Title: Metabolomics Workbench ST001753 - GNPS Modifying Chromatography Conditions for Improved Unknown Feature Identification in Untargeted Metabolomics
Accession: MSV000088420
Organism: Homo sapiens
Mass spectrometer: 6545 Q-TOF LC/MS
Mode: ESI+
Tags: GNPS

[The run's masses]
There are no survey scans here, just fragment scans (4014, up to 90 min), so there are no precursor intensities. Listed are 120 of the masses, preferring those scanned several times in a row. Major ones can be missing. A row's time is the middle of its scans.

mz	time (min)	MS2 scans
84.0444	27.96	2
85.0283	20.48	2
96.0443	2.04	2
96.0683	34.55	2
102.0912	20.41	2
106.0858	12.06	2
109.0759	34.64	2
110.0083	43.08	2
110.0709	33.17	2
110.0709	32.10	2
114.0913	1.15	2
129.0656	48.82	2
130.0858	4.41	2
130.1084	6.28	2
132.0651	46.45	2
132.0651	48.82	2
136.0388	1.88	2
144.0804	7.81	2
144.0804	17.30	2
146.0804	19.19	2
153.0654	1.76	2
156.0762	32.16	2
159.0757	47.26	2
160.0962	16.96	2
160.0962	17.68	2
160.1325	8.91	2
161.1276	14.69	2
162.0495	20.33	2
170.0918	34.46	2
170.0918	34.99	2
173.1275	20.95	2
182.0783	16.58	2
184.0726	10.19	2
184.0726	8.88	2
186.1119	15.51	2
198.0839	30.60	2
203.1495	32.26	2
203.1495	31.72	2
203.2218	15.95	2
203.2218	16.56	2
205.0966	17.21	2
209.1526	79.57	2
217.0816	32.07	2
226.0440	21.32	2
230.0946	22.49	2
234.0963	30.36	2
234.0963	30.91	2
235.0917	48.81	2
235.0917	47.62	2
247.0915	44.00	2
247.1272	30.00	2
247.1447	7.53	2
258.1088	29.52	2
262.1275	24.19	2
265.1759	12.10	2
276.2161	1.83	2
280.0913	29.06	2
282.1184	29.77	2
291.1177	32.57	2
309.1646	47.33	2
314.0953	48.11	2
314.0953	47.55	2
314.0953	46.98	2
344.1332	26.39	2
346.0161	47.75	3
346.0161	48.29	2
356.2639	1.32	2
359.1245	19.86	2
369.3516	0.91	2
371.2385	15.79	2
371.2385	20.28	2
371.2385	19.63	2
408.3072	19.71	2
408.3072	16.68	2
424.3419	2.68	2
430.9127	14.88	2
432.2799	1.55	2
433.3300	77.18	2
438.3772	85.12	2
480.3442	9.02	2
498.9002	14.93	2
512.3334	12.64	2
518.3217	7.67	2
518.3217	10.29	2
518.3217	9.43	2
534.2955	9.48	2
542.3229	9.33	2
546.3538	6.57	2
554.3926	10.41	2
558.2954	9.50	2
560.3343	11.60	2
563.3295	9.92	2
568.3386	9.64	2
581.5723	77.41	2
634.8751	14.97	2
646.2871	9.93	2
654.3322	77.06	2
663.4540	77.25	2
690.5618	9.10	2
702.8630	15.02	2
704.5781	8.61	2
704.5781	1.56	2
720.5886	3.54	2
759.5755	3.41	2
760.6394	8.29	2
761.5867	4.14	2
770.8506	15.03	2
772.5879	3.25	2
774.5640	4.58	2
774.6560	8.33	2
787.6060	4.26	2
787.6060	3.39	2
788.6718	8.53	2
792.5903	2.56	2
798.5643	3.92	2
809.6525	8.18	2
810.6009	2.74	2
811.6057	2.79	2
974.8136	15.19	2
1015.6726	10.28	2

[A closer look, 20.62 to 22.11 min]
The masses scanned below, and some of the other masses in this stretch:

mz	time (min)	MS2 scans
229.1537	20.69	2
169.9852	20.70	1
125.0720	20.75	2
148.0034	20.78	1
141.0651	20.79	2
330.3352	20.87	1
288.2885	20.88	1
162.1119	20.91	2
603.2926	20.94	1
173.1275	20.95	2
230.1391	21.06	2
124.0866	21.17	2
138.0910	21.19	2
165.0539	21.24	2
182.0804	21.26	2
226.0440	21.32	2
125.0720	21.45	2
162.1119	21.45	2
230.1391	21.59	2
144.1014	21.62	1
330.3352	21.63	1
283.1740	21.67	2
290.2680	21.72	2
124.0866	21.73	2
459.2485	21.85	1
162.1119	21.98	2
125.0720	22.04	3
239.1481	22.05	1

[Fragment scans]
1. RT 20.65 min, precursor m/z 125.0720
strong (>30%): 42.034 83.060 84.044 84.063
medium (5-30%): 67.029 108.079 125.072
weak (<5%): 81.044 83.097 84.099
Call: The ion is C6H9N2O+. (p = 0.91).
Peak assignments:
- 42.034 C2H4N+ loss of C4H5NO
- 67.029 C3H3N2+ loss of C3H6O
- 81.044 C4H5N2+ loss of C2H4O
- 83.060 C4H7N2+ loss of C2H2O
- 84.044 C4H6NO+ loss of C2H3N
- 125.072 C6H9N2O+ (precursor)

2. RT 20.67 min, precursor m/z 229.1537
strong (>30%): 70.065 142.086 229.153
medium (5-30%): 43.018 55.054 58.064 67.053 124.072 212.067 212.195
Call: The ion is C11H21N2O3+. (p = 0.99).
Peak assignments:
- 43.018 C2H3O+ loss of C9H18N2O2
- 55.054 C4H7+ loss of C7H14N2O3
- 58.064 C3H8N+ loss of C8H13NO3
- 67.053 C5H7+ loss of C6H14N2O3
- 70.065 C4H8N+ loss of C7H13NO3
- 142.086 C7H12NO2+ loss of C4H9NO
- 229.153 C11H21N2O3+ (precursor)

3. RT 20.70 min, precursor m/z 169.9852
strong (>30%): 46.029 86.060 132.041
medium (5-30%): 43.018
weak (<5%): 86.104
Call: No formula scored well. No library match.

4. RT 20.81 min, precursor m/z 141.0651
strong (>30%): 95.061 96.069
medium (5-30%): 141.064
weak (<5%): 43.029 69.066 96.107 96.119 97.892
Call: Likely formula C6H8N2O2 ([M+H]+, ion C6H9N2O2+). (p = 0.93).
Peak assignments:
- 95.061 C5H7N2+ loss of CH2O2
- 141.064 C6H9N2O2+ (precursor)
Possible structures for C6H8N2O2 [M+H]+ (probability):
- Methylimidazoleacetic acid, Cn1cnc(CC(=O)O)c1: 0.14
- 5-amino-4-methylidene-2,3-dihydropyrrole-2-carboxylic acid, C=C1CC(C(=O)O)N=C1N: 0.04
- not listed: 0.82

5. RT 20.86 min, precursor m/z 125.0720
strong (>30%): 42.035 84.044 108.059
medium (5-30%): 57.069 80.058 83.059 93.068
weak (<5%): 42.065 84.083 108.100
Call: The ion is C6H9N2O+. (p = 0.91).
Peak assignments:
- 42.035 C2H4N+ loss of C4H5NO
- 83.059 C4H7N2+ loss of C2H2O
- 84.044 C4H6NO+ loss of C2H3N

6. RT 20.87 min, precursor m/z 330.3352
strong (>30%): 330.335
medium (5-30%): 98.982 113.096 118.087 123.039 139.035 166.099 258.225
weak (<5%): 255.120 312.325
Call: Neutral losses: H2O to 312.325. By mass alone: 118.087 C5H12NO2+. No formula scored well. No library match.

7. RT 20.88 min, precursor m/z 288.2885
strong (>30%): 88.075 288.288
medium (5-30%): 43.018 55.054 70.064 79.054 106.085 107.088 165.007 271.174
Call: Ion formula probably C17H38NO2+.

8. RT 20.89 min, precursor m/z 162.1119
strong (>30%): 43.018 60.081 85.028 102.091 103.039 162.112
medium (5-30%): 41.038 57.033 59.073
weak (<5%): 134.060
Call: The ion is C7H16NO3+. (p = 1.00).
Peak assignments:
- 41.038 C3H5+ loss of C4H11NO3
- 43.018 C2H3O+ loss of C5H13NO2
- 57.033 C3H5O+ loss of C4H11NO2
- 60.081 C3H10N+ loss of C4H6O3
- 85.028 C4H5O2+
- 102.091 C5H12NO+ loss of C2H4O2
- 103.039 C4H7O3+ loss of C3H9N
- 162.112 C7H16NO3+ (precursor)

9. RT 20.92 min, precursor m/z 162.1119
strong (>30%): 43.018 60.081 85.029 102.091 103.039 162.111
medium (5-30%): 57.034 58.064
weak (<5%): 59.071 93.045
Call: The ion is C7H16NO3+. (p = 1.00). Likely class: Organonitrogen compounds.
Peak assignments:
- 43.018 C2H3O+ loss of C5H13NO2
- 57.034 C3H5O+ loss of C4H11NO2
- 58.064 C3H8N+ loss of C4H8O3
- 60.081 C3H10N+ loss of C4H6O3
- 85.029 C4H5O2+
- 102.091 C5H12NO+ loss of C2H4O2
- 103.039 C4H7O3+ loss of C3H9N
- 162.111 C7H16NO3+ (precursor)

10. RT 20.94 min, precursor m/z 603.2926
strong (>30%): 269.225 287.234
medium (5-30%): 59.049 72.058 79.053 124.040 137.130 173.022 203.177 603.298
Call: Ion formula probably C29H48O11P+.

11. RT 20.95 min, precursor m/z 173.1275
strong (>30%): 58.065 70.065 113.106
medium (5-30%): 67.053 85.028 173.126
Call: Likely formula C8H16N2O2 ([M+H]+, ion C8H17N2O2+). (p = 0.98).
Peak assignments:
- 58.065 C3H8N+ loss of C5H9NO2
- 70.065 C4H8N+ loss of C4H9NO2
- 85.028 C4H5O2+ loss of C4H12N2
- 113.106 C6H13N2+ loss of C2H4O2
Possible structures for C8H16N2O2 [M+H]+ (probability):
- 2-(1,4-dimethylpiperazin-2-yl)acetic acid, CN1CCN(C)C(CC(=O)O)C1: 0.41
- not listed: 0.59

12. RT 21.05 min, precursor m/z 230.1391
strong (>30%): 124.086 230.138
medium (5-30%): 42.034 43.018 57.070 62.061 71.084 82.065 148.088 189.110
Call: The ion is C12H16N5+. (p = 0.94).
Peak assignments:
- 42.034 C2H4N+ loss of C10H12N4
- 57.070 C4H9+ loss of C8H7N5
- 82.065 C5H8N+ loss of C7H8N4
- 124.086 C6H10N3+ loss of C6H6N2
- 230.138 C12H16N5+ (precursor)

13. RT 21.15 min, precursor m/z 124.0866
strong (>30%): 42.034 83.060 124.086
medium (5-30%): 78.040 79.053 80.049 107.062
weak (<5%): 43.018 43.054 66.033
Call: The ion is C6H10N3+. (p = 1.00).
Peak assignments:
- 42.034 C2H4N+ loss of C4H6N2
- 43.054 C3H7+ loss of C3H3N3
- 66.033 C4H4N+ loss of C2H6N2
- 80.049 C5H6N+ loss of CH4N2
- 83.060 C4H7N2+ loss of C2H3N
- 124.086 C6H10N3+ (precursor)

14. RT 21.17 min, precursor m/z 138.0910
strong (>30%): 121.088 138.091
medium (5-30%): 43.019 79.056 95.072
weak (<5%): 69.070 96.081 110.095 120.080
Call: Likely formula C8H11NO ([M+H]+, ion C8H12NO+). (p = 0.74).
Peak assignments:
- 43.019 C2H3O+ loss of C6H9N
- 69.070 C5H9+ loss of C3H3NO
- 110.095 C7H12N+ loss of CO
- 120.080 C8H10N+ loss of H2O
- 121.088 C8H11N+•
- 138.091 C8H12NO+ (precursor)
Possible structures (probability):
- 2,4,6-Trimethylpyridine 1-oxide, Cc1cc(C)[n+]([O-])c(C)c1 as [M+H]+: 0.25
- 1-hydroxy-2,4,5-trimethylpyridin-1-ium, Cc1cc(C)[n+](O)cc1C as [M]+: 0.13
- 1-hydroxy-2,3,6-trimethylpyridin-1-ium, Cc1ccc(C)[n+](O)c1C as [M]+: 0.09
- 1-hydroxy-2,3,4-trimethylpyridin-1-ium, Cc1cc[n+](O)c(C)c1C as [M]+: 0.07
- 2,3,5-trimethyl-1-oxidopyridin-1-ium, Cc1cc(C)c(C)[n+]([O-])c1 as [M+H]+: 0.04
- not listed: 0.42

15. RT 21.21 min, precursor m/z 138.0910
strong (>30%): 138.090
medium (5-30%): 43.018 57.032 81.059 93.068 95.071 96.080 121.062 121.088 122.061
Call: Likely formula C8H11NO ([M+H]+, ion C8H12NO+). (p = 0.85).
Peak assignments:
- 43.018 C2H3O+ loss of C6H9N
- 96.080 C6H10N+ loss of C2H2O
- 121.088 C8H11N+•
- 122.061 C7H8NO+ loss of CH4
- 138.090 C8H12NO+ (precursor)

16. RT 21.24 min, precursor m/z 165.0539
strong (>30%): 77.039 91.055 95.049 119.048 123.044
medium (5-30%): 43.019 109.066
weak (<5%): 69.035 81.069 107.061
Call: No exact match. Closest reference: Tropic acid, O=C(O)C(CO)c1ccccc1 ([M+H-H2O]+ 149.0597), shifted by +15.9949 (+O). That gives C9H9O3+. Reads as an extra oxygen (hydroxylated or oxidized form). The scaffold is a hypothesis.
Peak assignments:
- 77.039 C6H5+ loss of C3H4O3
- 91.055 C7H7+ loss of C2H2O3
- 95.049 C6H7O+ loss of C3H2O2
- 119.048 C8H7O+ loss of CH2O2
- 123.044 C7H7O2+ loss of C2H2O

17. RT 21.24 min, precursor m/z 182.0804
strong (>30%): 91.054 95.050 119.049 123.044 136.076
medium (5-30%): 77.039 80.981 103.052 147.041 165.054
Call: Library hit: Tyrosine; C9H11NO3; [M+H]+; NC(Cc1ccc(O)cc1)C(=O)O.
Peak assignments:
- 77.039 C6H5+ phenyl
- 91.054 C7H7+ benzyl/tropylium
- 95.050 C6H7O+ (*c1ccc(O)cc1)
- 119.049 C8H7O+ loss of CH5NO2
- 123.044 C7H7O2+ loss of C2H5NO
- 136.076 C8H10NO+ tyrosine immonium
- 165.054 C9H9O3+ loss of NH3

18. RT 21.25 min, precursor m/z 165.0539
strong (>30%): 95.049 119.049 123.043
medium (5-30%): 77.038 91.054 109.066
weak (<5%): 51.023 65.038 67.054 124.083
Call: Appears at about the same time as scan 17, and the two masses fit one molecule, C9H11NO3, as [M+H]+ there and [M+H-NH3]+ here. So this ion is probably C9H9O3+.
Peak assignments:
- 77.038 C6H5+ loss of C3H4O3
- 91.054 C7H7+ loss of C2H2O3
- 95.049 C6H7O+ loss of C3H2O2
- 119.049 C8H7O+ loss of CH2O2
- 123.043 C7H7O2+ loss of C2H2O

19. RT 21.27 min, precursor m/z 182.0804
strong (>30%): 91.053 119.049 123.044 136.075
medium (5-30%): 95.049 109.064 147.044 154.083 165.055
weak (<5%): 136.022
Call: [M+H]+ of Tyrosine (C9H11NO3); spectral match. NC(Cc1ccc(O)cc1)C(=O)O.
Peak assignments:
- 91.053 C7H7+ loss of C2H5NO3
- 95.049 C6H7O+ loss of C3H5NO2
- 109.064 C7H9O+ loss of C2H3NO2
- 119.049 C8H7O+ loss of CH5NO2
- 123.044 C7H7O2+ loss of C2H5NO
- 136.075 C8H10NO+ loss of CH2O2
- 147.044 C9H7O2+ loss of H2O + NH3
- 165.055 C9H9O3+ loss of NH3

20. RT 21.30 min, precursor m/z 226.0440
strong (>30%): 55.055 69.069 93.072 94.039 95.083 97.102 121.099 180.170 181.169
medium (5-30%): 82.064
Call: Elutes with scan 17, and together they fit one molecule, C9H11NO3, as [M+H]+ there and [M+2Na-H]+ here. Without that clue: No formula scored well. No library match.

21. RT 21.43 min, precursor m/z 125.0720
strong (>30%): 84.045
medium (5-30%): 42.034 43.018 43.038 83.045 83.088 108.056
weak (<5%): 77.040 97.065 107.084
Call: The ion is C6H9N2O+. (p = 0.91).
Peak assignments:
- 42.034 C2H4N+ loss of C4H5NO
- 43.018 C2H3O+ loss of C4H6N2
- 84.045 C4H6NO+ loss of C2H3N

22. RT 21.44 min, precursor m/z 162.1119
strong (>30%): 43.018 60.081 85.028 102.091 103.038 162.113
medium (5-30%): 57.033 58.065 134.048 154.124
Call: The ion is C7H16NO3+. (p = 1.00).
Peak assignments:
- 43.018 C2H3O+ loss of C5H13NO2
- 57.033 C3H5O+ loss of C4H11NO2
- 58.065 C3H8N+ loss of C4H8O3
- 60.081 C3H10N+ loss of C4H6O3
- 85.028 C4H5O2+
- 102.091 C5H12NO+ loss of C2H4O2
- 103.038 C4H7O3+ loss of C3H9N
- 162.113 C7H16NO3+ (precursor)

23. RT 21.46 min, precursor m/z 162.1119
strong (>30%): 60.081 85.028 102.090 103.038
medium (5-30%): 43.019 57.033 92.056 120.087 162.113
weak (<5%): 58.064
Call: The ion is C7H16NO3+. (p = 1.00). Likely class: Organonitrogen compounds.
Peak assignments:
- 43.019 C2H3O+ loss of C5H13NO2
- 57.033 C3H5O+ loss of C4H11NO2
- 60.081 C3H10N+ loss of C4H6O3
- 85.028 C4H5O2+
- 103.038 C4H7O3+ loss of C3H9N
- 162.113 C7H16NO3+ (precursor)

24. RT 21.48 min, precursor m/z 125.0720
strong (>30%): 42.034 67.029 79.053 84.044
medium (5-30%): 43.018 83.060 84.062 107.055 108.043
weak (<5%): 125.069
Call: The ion is C6H9N2O+. (p = 0.91).
Peak assignments:
- 42.034 C2H4N+ loss of C4H5NO
- 43.018 C2H3O+ loss of C4H6N2
- 67.029 C3H3N2+ loss of C3H6O
- 83.060 C4H7N2+ loss of C2H2O
- 84.044 C4H6NO+ loss of C2H3N

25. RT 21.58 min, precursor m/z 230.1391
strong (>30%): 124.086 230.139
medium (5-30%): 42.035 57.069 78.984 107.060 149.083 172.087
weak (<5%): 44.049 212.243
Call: The ion is C12H16N5+. (p = 0.94).
Peak assignments:
- 42.035 C2H4N+ loss of C10H12N4
- 44.049 C2H6N+ loss of C10H10N4
- 57.069 C4H9+ loss of C8H7N5
- 107.060 C6H7N2+ loss of C6H9N3
- 124.086 C6H10N3+ loss of C6H6N2
- 149.083 C7H9N4+ loss of C5H7N
- 172.087 C10H10N3+ loss of C2H6N2
- 230.139 C12H16N5+ (precursor)

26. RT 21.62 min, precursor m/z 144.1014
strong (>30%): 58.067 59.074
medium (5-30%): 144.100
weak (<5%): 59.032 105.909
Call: The ion is C7H14NO2+.

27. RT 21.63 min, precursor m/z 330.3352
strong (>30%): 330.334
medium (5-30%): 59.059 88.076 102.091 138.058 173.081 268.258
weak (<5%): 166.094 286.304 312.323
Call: Ion formula probably C20H44NO2+.

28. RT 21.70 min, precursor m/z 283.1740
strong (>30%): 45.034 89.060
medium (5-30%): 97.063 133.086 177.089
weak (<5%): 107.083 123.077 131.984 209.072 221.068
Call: Hexaethylene glycol, OCCOCCOCCOCCOCCOCCO; C12H26O7, [M+H]+. No standard was run. (p = 0.95).
Peak assignments:
- 45.034 C2H5O+
- 89.060 C4H9O2+ (*CCOCCO)
- 133.086 C6H13O3+ (*CCOCCOCCO)
Possible structures for C12H26O7 [M+H]+ (probability):
- Hexaethylene glycol, OCCOCCOCCOCCOCCOCCO: 0.95
- not listed: 0.05

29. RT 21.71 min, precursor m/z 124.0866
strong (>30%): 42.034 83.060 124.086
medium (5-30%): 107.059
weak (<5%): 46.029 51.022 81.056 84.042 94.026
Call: The ion is C6H10N3+. (p = 1.00).
Peak assignments:
- 42.034 C2H4N+ loss of C4H6N2
- 83.060 C4H7N2+ loss of C2H3N
- 124.086 C6H10N3+ (precursor)

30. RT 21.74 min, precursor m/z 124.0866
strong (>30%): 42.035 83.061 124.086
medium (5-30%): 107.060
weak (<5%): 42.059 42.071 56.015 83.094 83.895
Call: The ion is C6H10N3+. (p = 1.00).
Peak assignments:
- 42.035 C2H4N+ loss of C4H6N2
- 83.061 C4H7N2+ loss of C2H3N
- 107.060 C6H7N2+ loss of NH3
- 124.086 C6H10N3+ (precursor)

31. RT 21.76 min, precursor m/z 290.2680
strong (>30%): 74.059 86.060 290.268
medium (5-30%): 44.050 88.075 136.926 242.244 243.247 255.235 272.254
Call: Likely formula C16H35NO3 ([M+H]+, ion C16H36NO3+).

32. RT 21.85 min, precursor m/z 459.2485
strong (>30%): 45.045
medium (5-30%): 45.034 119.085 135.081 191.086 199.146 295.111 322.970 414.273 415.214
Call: By mass alone: 135.081 C9H11O+, 119.085 C9H11+, 45.034 C2H5O+. No formula scored well. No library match.

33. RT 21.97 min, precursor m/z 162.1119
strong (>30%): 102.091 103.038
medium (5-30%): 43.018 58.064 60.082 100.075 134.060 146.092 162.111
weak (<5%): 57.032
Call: The ion is C7H16NO3+. (p = 1.00).
Peak assignments:
- 43.018 C2H3O+ loss of C5H13NO2
- 57.032 C3H5O+ loss of C4H11NO2
- 100.075 C5H10NO+ loss of C2H6O2
- 102.091 C5H12NO+ loss of C2H4O2
- 103.038 C4H7O3+ loss of C3H9N
- 162.111 C7H16NO3+ (precursor)

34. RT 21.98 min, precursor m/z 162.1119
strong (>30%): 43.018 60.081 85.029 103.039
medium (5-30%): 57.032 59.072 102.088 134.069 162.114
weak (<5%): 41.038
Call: The ion is C7H16NO3+. (p = 1.00). Likely class: Organonitrogen compounds.
Peak assignments:
- 43.018 C2H3O+ loss of C5H13NO2
- 60.081 C3H10N+ loss of C4H6O3
- 85.029 C4H5O2+
- 103.039 C4H7O3+ loss of C3H9N
- 162.114 C7H16NO3+ (precursor)

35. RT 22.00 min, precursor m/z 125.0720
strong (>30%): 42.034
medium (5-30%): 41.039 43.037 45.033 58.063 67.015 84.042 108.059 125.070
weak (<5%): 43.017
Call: By mass alone: 45.033 C2H5O+, 42.034 C2H4N+, 41.039 C3H5+. No formula scored well. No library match.

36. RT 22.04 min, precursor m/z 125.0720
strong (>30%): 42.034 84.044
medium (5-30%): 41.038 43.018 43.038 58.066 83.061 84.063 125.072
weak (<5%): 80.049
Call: The ion is C6H9N2O+. (p = 0.91).
Peak assignments:
- 41.038 C3H5+ loss of C3H4N2O
- 42.034 C2H4N+ loss of C4H5NO
- 43.018 C2H3O+ loss of C4H6N2
- 80.049 C5H6N+ loss of CH3NO
- 83.061 C4H7N2+ loss of C2H2O
- 84.044 C4H6NO+ loss of C2H3N
- 125.072 C6H9N2O+ (precursor)

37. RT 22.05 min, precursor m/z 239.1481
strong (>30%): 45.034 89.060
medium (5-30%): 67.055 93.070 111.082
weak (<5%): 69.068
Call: [M+H]+ of C10H22O6; best candidate, uncertain: pentaethylene glycol, OCCOCCOCCOCCOCCO. (p = 0.65). Likely class: Organooxygen compounds.
Peak assignments:
- 45.034 C2H5O+ loss of C8H18O5
- 89.060 C4H9O2+ loss of C6H14O4
- 93.070 C7H9+
Possible structures for C10H22O6 [M+H]+ (probability):
- pentaethylene glycol, OCCOCCOCCOCCOCCO: 0.65
- not listed: 0.35

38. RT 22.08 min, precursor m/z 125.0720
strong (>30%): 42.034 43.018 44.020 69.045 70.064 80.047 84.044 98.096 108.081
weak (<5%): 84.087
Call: By mass alone: 84.044 C4H6NO+, 69.045 C3H5N2+, 43.018 C2H3O+, 42.034 C2H4N+. No formula scored well. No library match.

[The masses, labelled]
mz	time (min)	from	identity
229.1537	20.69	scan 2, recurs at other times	C11H21N2O3+ (perhaps background, or a peak's tail)
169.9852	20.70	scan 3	unlabelled
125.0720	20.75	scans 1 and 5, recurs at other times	C6H9N2O+ (perhaps background, or a peak's tail)
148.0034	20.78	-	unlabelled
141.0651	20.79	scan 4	probably C6H8N2O2 [M+H]+
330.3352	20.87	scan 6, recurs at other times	unlabelled (perhaps background, or a peak's tail)
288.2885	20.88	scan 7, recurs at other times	tentatively C17H38NO2+ (perhaps background, or a peak's tail)
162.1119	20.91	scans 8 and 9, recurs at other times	C7H16NO3+ (perhaps background, or a peak's tail)
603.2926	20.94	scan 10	tentatively C29H48O11P+
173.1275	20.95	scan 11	probably C8H16N2O2 [M+H]+
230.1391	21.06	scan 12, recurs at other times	C12H16N5+ (perhaps background, or a peak's tail)
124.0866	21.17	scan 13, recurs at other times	C6H10N3+ (perhaps background, or a peak's tail)
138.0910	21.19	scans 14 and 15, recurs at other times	probably C8H11NO [M+H]+ (perhaps background, or a peak's tail)
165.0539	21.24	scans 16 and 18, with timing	probably [M+H-NH3]+ of the molecule that gives 182.0804 (putatively Tyrosine)
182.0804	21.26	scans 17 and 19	putatively Tyrosine, C9H11NO3 [M+H]+
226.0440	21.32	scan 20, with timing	probably [M+2Na-H]+ of the molecule that gives 182.0804 (putatively Tyrosine)
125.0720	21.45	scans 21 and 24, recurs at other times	C6H9N2O+ (perhaps background, or a peak's tail)
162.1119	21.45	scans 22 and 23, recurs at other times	C7H16NO3+ (perhaps background, or a peak's tail)
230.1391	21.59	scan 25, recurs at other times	C12H16N5+ (perhaps background, or a peak's tail)
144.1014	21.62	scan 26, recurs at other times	probably C7H14NO2+ (perhaps background, or a peak's tail)
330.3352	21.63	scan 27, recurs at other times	tentatively C20H44NO2+ (perhaps background, or a peak's tail)
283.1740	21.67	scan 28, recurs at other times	Hexaethylene glycol, C12H26O7 [M+H]+, usually a lab contaminant (perhaps background, or a peak's tail)
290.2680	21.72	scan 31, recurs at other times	probably C16H35NO3 [M+H]+ (perhaps background, or a peak's tail)
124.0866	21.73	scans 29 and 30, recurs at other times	C6H10N3+ (perhaps background, or a peak's tail)
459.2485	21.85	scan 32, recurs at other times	unlabelled (perhaps background, or a peak's tail)
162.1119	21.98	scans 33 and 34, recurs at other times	C7H16NO3+ (perhaps background, or a peak's tail)
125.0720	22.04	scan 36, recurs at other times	C6H9N2O+ (perhaps background, or a peak's tail)
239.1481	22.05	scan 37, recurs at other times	tentatively pentaethylene glycol, C10H22O6 [M+H]+, usually a lab contaminant (perhaps background, or a peak's tail)

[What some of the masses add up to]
- At 21.26 min, 3 masses probably come from one molecule, putatively Tyrosine (C9H11NO3): 182.0804 [M+H]+, 226.0440 [M+2Na-H]+ and 165.0539 [M+H-NH3]+.